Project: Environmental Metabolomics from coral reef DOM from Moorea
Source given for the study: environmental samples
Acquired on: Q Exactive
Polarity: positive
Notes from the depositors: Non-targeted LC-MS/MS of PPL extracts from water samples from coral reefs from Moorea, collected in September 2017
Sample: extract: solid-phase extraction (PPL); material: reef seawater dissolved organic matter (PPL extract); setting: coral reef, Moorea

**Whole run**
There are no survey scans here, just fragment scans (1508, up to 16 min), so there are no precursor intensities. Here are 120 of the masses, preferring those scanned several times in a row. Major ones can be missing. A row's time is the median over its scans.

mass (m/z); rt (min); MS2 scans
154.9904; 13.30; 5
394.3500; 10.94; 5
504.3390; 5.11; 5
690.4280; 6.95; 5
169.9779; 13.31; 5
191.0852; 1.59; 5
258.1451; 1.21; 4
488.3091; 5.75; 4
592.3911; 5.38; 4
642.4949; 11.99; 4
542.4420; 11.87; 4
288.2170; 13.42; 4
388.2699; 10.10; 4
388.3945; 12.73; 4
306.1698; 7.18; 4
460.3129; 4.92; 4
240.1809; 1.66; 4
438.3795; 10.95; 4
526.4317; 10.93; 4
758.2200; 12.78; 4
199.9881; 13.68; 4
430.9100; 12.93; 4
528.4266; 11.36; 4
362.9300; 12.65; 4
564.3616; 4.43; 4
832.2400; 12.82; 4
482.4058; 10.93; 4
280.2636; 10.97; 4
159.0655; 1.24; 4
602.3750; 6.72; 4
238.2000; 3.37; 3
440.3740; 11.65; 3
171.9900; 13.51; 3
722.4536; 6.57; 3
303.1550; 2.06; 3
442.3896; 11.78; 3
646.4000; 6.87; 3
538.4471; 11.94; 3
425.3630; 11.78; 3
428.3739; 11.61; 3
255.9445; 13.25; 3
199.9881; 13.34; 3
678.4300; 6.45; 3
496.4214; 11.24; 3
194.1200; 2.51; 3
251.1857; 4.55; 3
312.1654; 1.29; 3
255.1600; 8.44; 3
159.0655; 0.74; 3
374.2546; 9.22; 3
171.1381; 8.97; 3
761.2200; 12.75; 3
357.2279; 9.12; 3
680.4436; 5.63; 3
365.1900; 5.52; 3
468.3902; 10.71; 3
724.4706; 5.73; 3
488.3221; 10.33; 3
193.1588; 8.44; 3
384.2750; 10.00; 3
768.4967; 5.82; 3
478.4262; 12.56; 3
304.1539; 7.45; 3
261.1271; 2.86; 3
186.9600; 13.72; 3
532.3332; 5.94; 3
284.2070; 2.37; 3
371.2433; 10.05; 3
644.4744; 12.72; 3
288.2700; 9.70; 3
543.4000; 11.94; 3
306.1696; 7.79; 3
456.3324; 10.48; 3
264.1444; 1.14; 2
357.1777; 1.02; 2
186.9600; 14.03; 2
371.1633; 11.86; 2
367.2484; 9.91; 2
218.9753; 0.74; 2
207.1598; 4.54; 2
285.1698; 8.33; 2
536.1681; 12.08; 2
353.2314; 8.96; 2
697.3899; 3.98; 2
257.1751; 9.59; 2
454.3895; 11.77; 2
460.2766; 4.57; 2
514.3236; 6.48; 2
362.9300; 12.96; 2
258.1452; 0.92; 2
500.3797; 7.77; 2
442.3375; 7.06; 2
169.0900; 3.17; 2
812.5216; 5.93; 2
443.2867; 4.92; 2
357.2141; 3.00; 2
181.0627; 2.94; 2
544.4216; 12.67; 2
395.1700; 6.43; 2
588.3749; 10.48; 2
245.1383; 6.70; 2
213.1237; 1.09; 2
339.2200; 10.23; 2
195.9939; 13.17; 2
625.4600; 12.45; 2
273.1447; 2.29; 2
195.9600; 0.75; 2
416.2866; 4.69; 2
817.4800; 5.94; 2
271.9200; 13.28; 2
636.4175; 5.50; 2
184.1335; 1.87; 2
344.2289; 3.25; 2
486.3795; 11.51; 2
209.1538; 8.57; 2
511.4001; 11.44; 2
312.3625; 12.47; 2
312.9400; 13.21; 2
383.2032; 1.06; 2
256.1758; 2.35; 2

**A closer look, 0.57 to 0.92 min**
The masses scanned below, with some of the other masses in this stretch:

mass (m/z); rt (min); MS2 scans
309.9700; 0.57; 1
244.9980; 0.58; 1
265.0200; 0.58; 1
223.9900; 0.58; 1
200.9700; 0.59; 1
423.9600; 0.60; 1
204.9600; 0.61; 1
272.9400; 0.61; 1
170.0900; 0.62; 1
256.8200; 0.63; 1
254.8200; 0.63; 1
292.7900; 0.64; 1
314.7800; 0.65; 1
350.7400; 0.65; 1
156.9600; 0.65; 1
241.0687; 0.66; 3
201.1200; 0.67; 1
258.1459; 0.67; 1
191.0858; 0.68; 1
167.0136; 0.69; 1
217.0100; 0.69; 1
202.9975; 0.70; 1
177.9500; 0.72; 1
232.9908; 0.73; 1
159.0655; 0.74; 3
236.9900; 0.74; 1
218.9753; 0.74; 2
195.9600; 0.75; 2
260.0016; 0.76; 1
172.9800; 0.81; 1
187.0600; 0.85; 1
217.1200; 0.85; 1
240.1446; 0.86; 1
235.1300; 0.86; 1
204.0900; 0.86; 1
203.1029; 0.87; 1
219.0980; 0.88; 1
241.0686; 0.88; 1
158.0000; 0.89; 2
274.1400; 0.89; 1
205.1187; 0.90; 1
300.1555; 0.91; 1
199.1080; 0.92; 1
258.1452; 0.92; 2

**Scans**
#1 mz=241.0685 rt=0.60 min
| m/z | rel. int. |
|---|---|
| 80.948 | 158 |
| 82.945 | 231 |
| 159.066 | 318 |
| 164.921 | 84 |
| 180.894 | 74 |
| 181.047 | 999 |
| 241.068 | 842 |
Likely triacetin, CC(=O)OCC(COC(C)=O)OC(C)=O (C9H14O6, [M+Na]+). Class: Glycerolipids.
Peak formulas, by exact mass: 241.068 C9H14NaO6+ (precursor) | 181.047 C7H10NaO4+ (C2H4O2 lost) | 159.066 C7H11O4+ (C2H3NaO2 lost)
Structure candidates for C9H14O6 [M+Na]+, most likely first: triacetin, CC(=O)OCC(COC(C)=O)OC(C)=O, p=0.83 | other, p=0.17

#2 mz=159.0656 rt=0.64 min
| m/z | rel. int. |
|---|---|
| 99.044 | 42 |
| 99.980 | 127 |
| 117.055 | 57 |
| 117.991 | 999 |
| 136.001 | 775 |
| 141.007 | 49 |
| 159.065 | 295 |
Best ion formula, uncertain: C7H11O4+. This scan alone may not settle the call. Some main peaks are unassigned, so the spectrum may be mixed.

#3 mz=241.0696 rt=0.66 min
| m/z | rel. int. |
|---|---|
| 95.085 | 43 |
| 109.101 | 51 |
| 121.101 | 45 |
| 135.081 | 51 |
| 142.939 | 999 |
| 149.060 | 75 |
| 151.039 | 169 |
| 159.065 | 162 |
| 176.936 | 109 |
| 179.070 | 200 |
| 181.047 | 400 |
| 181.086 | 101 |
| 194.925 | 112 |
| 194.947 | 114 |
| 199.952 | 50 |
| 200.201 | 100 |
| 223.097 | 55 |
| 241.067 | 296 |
The ion is C9H14NaO6+. Some main peaks are unassigned, so the spectrum may be mixed.

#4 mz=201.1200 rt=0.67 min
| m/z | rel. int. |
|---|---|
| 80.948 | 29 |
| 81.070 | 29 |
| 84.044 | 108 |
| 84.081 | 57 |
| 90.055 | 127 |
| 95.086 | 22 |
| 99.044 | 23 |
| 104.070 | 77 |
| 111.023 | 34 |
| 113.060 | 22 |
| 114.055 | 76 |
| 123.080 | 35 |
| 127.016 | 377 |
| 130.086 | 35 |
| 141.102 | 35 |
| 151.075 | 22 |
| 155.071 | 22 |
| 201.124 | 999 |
Small ions: 104.070 C4H10NO2+, 90.055 C3H8NO2+. Formula: undetermined. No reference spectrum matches.

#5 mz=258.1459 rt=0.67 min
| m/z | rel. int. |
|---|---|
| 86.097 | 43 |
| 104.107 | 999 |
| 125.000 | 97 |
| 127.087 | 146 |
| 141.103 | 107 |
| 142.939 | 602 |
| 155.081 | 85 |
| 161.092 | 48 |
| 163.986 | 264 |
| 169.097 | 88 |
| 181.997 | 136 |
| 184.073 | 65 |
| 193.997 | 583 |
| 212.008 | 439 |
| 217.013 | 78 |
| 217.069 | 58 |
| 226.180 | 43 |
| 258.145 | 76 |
Small ions: 169.097 C8H13N2O2+, 155.081 C7H11N2O2+, 141.103 C7H13N2O+, 127.087 C6H11N2O+, 104.107 C5H14NO+. Commonly read as 104.107 (choline), though other structures fit. Formula: undetermined. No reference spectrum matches.

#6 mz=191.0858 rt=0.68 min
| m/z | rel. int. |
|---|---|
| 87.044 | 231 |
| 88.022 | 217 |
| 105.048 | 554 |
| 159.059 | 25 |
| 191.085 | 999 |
Ion C7H15N2O2S+, likely [M+H]+ of C7H14N2O2S; structure open. Class: Carboxylic acids and derivatives.
Peak formulas, by exact mass: 191.085 C7H15N2O2S+ (precursor) | 159.059 C6H11N2OS+ (CH4O lost) | 105.048 C3H9N2S+ (C4H6O2 lost) | 88.022 C3H6NS+ (C4H9NO2 lost) | 87.044 C4H7O2+ (C3H8N2S lost)

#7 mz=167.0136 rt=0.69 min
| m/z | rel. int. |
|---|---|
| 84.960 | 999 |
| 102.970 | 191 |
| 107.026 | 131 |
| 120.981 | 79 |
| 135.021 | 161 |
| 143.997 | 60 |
Reads as inorganic or metal-containing ion.

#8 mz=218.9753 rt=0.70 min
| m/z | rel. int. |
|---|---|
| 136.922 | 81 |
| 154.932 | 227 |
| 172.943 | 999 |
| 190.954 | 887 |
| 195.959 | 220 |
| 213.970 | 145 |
Reads as inorganic or metal-containing ion.

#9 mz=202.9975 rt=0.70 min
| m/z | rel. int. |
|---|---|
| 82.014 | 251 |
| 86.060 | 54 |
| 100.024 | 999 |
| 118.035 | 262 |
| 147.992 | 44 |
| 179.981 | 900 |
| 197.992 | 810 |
Likely magnesium adduct ion: MgC4H7N2O4S+.

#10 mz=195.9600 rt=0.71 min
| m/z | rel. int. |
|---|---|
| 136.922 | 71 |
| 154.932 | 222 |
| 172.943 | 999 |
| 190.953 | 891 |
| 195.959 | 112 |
Reads as inorganic or metal-containing ion.

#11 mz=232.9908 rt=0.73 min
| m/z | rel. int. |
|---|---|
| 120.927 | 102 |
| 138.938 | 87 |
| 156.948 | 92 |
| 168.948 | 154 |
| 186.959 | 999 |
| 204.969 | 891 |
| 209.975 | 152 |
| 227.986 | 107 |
Reads as inorganic or metal-containing ion.

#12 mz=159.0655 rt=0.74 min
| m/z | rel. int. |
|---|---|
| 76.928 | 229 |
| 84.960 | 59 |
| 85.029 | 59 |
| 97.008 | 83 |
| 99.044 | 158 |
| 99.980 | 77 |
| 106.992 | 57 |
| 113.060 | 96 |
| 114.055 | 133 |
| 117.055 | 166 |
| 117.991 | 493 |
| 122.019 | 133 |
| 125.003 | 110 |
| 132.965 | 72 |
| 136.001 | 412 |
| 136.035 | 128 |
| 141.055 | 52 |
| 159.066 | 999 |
Best ion formula, uncertain: C7H11O4+. Possibly formed in the source. Some main peaks are unassigned, so the spectrum may be mixed.

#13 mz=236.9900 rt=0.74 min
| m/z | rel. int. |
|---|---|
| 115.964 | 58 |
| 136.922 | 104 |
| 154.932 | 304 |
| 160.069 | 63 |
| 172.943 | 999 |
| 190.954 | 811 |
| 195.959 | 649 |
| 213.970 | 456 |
Reads as inorganic or metal-containing ion.

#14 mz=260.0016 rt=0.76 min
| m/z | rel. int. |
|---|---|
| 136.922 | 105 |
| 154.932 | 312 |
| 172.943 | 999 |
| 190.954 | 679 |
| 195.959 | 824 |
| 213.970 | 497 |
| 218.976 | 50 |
Reads as inorganic or metal-containing ion.

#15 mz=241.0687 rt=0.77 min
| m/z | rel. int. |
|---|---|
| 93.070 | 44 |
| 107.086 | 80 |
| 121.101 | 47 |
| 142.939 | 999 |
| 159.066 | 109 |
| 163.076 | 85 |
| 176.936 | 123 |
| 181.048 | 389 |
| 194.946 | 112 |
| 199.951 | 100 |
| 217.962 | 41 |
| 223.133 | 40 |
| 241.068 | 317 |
The ion is C9H14NaO6+. Some main peaks are unassigned, so the spectrum may be mixed.

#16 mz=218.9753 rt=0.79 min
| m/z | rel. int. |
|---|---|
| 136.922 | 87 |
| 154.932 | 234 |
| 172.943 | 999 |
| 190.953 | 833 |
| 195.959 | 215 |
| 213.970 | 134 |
Reads as inorganic or metal-containing ion.

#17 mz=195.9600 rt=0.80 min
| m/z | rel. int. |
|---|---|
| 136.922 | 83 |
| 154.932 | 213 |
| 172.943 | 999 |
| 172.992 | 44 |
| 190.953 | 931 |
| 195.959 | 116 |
Reads as inorganic or metal-containing ion.

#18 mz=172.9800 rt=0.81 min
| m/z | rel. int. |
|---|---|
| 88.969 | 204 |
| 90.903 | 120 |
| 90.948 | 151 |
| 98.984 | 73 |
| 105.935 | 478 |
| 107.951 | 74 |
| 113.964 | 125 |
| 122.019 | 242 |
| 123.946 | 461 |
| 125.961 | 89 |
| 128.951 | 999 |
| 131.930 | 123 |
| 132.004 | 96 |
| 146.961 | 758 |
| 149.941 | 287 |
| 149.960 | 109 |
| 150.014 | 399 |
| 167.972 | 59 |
Reads as inorganic or metal-containing ion.

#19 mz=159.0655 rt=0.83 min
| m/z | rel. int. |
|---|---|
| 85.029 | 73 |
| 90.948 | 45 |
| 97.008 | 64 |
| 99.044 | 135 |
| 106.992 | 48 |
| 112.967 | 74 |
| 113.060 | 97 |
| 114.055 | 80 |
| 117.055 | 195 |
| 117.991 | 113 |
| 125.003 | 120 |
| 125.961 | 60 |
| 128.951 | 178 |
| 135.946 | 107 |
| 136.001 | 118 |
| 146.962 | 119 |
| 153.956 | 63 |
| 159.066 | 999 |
The ion is C7H11O4+. Possibly formed in the source.

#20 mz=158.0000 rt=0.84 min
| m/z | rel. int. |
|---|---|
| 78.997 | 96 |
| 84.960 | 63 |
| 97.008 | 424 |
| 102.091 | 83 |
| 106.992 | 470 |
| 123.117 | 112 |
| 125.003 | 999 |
Formula: undetermined. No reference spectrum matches.

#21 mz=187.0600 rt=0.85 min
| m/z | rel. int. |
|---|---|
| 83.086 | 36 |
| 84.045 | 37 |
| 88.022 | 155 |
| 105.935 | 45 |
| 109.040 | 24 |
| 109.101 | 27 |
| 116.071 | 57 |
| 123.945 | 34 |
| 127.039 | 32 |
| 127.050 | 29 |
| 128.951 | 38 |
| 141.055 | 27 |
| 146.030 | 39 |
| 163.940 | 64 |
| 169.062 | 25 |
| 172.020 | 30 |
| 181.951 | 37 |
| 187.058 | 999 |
Mass differences fit CH2O2 to 141.055, C2H4O2 to 127.039. Small ions: 141.055 C7H9O3+, 127.050 C5H7N2O2+, 127.039 C6H7O3+, 109.040 C5H5N2O+, 84.045 C4H6NO+, 83.086 C6H11+. Commonly read as 84.045 (glutamate or glutamine fragment), though other structures fit. Formula: undetermined. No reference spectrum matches.

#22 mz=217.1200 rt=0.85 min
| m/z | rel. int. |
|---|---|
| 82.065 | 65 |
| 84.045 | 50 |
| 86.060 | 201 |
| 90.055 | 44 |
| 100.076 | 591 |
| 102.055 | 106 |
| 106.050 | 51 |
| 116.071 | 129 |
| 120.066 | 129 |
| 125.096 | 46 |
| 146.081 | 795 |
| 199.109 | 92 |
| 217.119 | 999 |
Mass differences fit H2O to 199.109. Small ions: 146.081 C6H12NO3+, 125.096 C8H13O+, 120.066 C4H10NO3+, 116.071 C5H10NO2+, 106.050 C3H8NO3+, 102.055 C4H8NO2+, 100.076 C5H10NO+, 90.055 C3H8NO2+, 86.060 C4H8NO+, 84.045 C4H6NO+, 82.065 C5H8N+. Formula: undetermined. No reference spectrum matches.

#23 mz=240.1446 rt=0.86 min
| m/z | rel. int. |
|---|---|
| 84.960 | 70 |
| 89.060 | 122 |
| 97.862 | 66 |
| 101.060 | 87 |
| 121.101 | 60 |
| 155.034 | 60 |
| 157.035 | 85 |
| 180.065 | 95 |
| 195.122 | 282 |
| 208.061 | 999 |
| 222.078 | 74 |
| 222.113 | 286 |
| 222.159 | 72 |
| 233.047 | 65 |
The ion is C9H22NO6+. This scan alone may not settle the call.

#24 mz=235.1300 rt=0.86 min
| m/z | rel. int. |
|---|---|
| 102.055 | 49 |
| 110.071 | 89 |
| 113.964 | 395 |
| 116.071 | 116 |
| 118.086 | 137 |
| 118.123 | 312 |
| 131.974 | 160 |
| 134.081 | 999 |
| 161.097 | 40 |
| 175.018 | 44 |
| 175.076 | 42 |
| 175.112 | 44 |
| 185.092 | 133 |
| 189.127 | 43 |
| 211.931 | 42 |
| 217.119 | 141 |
Ion C9H19N2O5+, likely [M+H]+ of C9H18N2O5; structure open.
Peak formulas, by exact mass: 217.119 C9H17N2O4+ (H2O lost) | 185.092 C8H13N2O3+ | 134.081 C5H12NO3+ (C4H7NO2 lost) | 118.123 C6H16NO+ (C3H3NO4 lost) | 118.086 C5H12NO2+ (C4H7NO3 lost) | 116.071 C5H10NO2+ (C4H9NO3 lost) | 102.055 C4H8NO2+ (C5H11NO3 lost)

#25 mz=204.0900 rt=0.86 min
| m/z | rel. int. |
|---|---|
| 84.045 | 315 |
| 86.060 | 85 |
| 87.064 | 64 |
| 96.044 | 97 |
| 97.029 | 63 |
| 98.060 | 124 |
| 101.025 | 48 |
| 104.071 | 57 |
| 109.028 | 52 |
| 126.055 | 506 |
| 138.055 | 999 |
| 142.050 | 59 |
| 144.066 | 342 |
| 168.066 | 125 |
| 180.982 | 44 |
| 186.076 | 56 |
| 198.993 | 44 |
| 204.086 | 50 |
Small ions: 138.055 C7H8NO2+, 98.060 C5H8NO+, 96.044 C5H6NO+, 86.060 C4H8NO+, 84.045 C4H6NO+. Commonly read as 84.045 (glutamate or glutamine fragment), though other structures fit. Formula: undetermined. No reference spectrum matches.

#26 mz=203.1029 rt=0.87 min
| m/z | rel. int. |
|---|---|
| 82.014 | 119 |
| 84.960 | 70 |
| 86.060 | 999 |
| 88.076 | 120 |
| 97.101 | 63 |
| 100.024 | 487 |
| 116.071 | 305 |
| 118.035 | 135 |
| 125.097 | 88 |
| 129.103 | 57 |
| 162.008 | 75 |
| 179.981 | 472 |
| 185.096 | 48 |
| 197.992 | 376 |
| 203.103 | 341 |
Ion C8H15N2O4+, likely [M+H]+ of C8H14N2O4; structure open. Class: Carboxylic acids and derivatives. This scan alone may not settle the call.
Peak formulas, by exact mass: 203.103 C8H15N2O4+ (precursor) | 129.103 C6H13N2O+ (C2H2O3 lost) | 116.071 C5H10NO2+ (C3H5NO2 lost) | 97.101 C7H13+ (CH2N2O4 lost) | 88.076 C4H10NO+ (C4H5NO3 lost) | 86.060 C4H8NO+ (C4H7NO3 lost)

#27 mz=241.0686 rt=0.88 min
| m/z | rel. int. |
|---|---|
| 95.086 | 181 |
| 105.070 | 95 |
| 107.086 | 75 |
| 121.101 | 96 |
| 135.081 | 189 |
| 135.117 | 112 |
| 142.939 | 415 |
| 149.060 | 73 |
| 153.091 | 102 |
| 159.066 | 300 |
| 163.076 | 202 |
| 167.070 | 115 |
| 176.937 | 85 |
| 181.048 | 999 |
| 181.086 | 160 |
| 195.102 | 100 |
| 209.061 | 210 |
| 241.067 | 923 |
[M+Na]+ of C9H14O6; best candidate, uncertain: triacetin, CC(=O)OCC(COC(C)=O)OC(C)=O.
Peak formulas, by exact mass: 241.067 C9H14NaO6+ (precursor) | 181.048 C7H10NaO4+ (C2H4O2 lost) | 167.070 C9H11O3+ | 159.066 C7H11O4+ (C2H3NaO2 lost) | 149.060 C9H9O2+ | 105.070 C8H9+ | 95.086 C7H11+ (C2H3NaO6 lost)
Structure candidates for C9H14O6 [M+Na]+, most likely first: triacetin, CC(=O)OCC(COC(C)=O)OC(C)=O, p=0.56 | other, p=0.44

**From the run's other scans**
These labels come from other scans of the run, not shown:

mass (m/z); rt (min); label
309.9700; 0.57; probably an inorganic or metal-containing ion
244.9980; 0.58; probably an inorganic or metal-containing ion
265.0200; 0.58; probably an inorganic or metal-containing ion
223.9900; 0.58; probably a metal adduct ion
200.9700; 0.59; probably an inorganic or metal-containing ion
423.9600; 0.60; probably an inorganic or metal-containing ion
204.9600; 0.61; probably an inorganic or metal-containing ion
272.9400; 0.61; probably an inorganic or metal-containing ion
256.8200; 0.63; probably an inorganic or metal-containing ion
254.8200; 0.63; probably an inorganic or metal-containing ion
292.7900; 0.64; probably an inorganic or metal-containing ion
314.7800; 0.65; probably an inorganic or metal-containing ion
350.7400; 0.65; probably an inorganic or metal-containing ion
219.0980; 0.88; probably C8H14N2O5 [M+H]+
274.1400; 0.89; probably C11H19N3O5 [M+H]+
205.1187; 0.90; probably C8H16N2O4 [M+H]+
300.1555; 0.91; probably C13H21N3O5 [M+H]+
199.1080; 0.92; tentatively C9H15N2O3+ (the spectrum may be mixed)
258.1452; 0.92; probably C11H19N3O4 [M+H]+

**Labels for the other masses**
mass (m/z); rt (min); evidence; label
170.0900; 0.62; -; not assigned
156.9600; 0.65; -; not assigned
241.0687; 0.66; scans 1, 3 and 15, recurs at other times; likely triacetin, C9H14O6 [M+Na]+ (perhaps background, or a peak's tail)
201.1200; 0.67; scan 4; not assigned
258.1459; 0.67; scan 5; not assigned
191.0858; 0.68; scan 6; probably C7H14N2O2S [M+H]+
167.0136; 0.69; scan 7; probably an inorganic or metal-containing ion
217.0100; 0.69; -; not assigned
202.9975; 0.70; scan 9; probably a magnesium adduct ion
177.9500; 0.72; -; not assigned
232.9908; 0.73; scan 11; probably an inorganic or metal-containing ion
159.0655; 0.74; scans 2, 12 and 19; tentatively C7H11O4+ (the spectrum may be mixed)
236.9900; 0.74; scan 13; probably an inorganic or metal-containing ion
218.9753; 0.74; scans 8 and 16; probably an inorganic or metal-containing ion
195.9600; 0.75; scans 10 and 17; probably an inorganic or metal-containing ion
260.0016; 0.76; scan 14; probably an inorganic or metal-containing ion
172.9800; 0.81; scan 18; probably an inorganic or metal-containing ion
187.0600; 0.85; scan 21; not assigned
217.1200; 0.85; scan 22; not assigned
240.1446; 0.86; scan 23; probably C9H22NO6+
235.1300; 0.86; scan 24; probably C9H18N2O5 [M+H]+
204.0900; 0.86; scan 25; not assigned
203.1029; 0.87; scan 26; probably C8H14N2O4 [M+H]+
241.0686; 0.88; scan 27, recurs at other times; tentatively triacetin, C9H14O6 [M+Na]+ (perhaps background, or a peak's tail)
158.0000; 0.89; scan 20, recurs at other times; not assigned (perhaps background, or a peak's tail)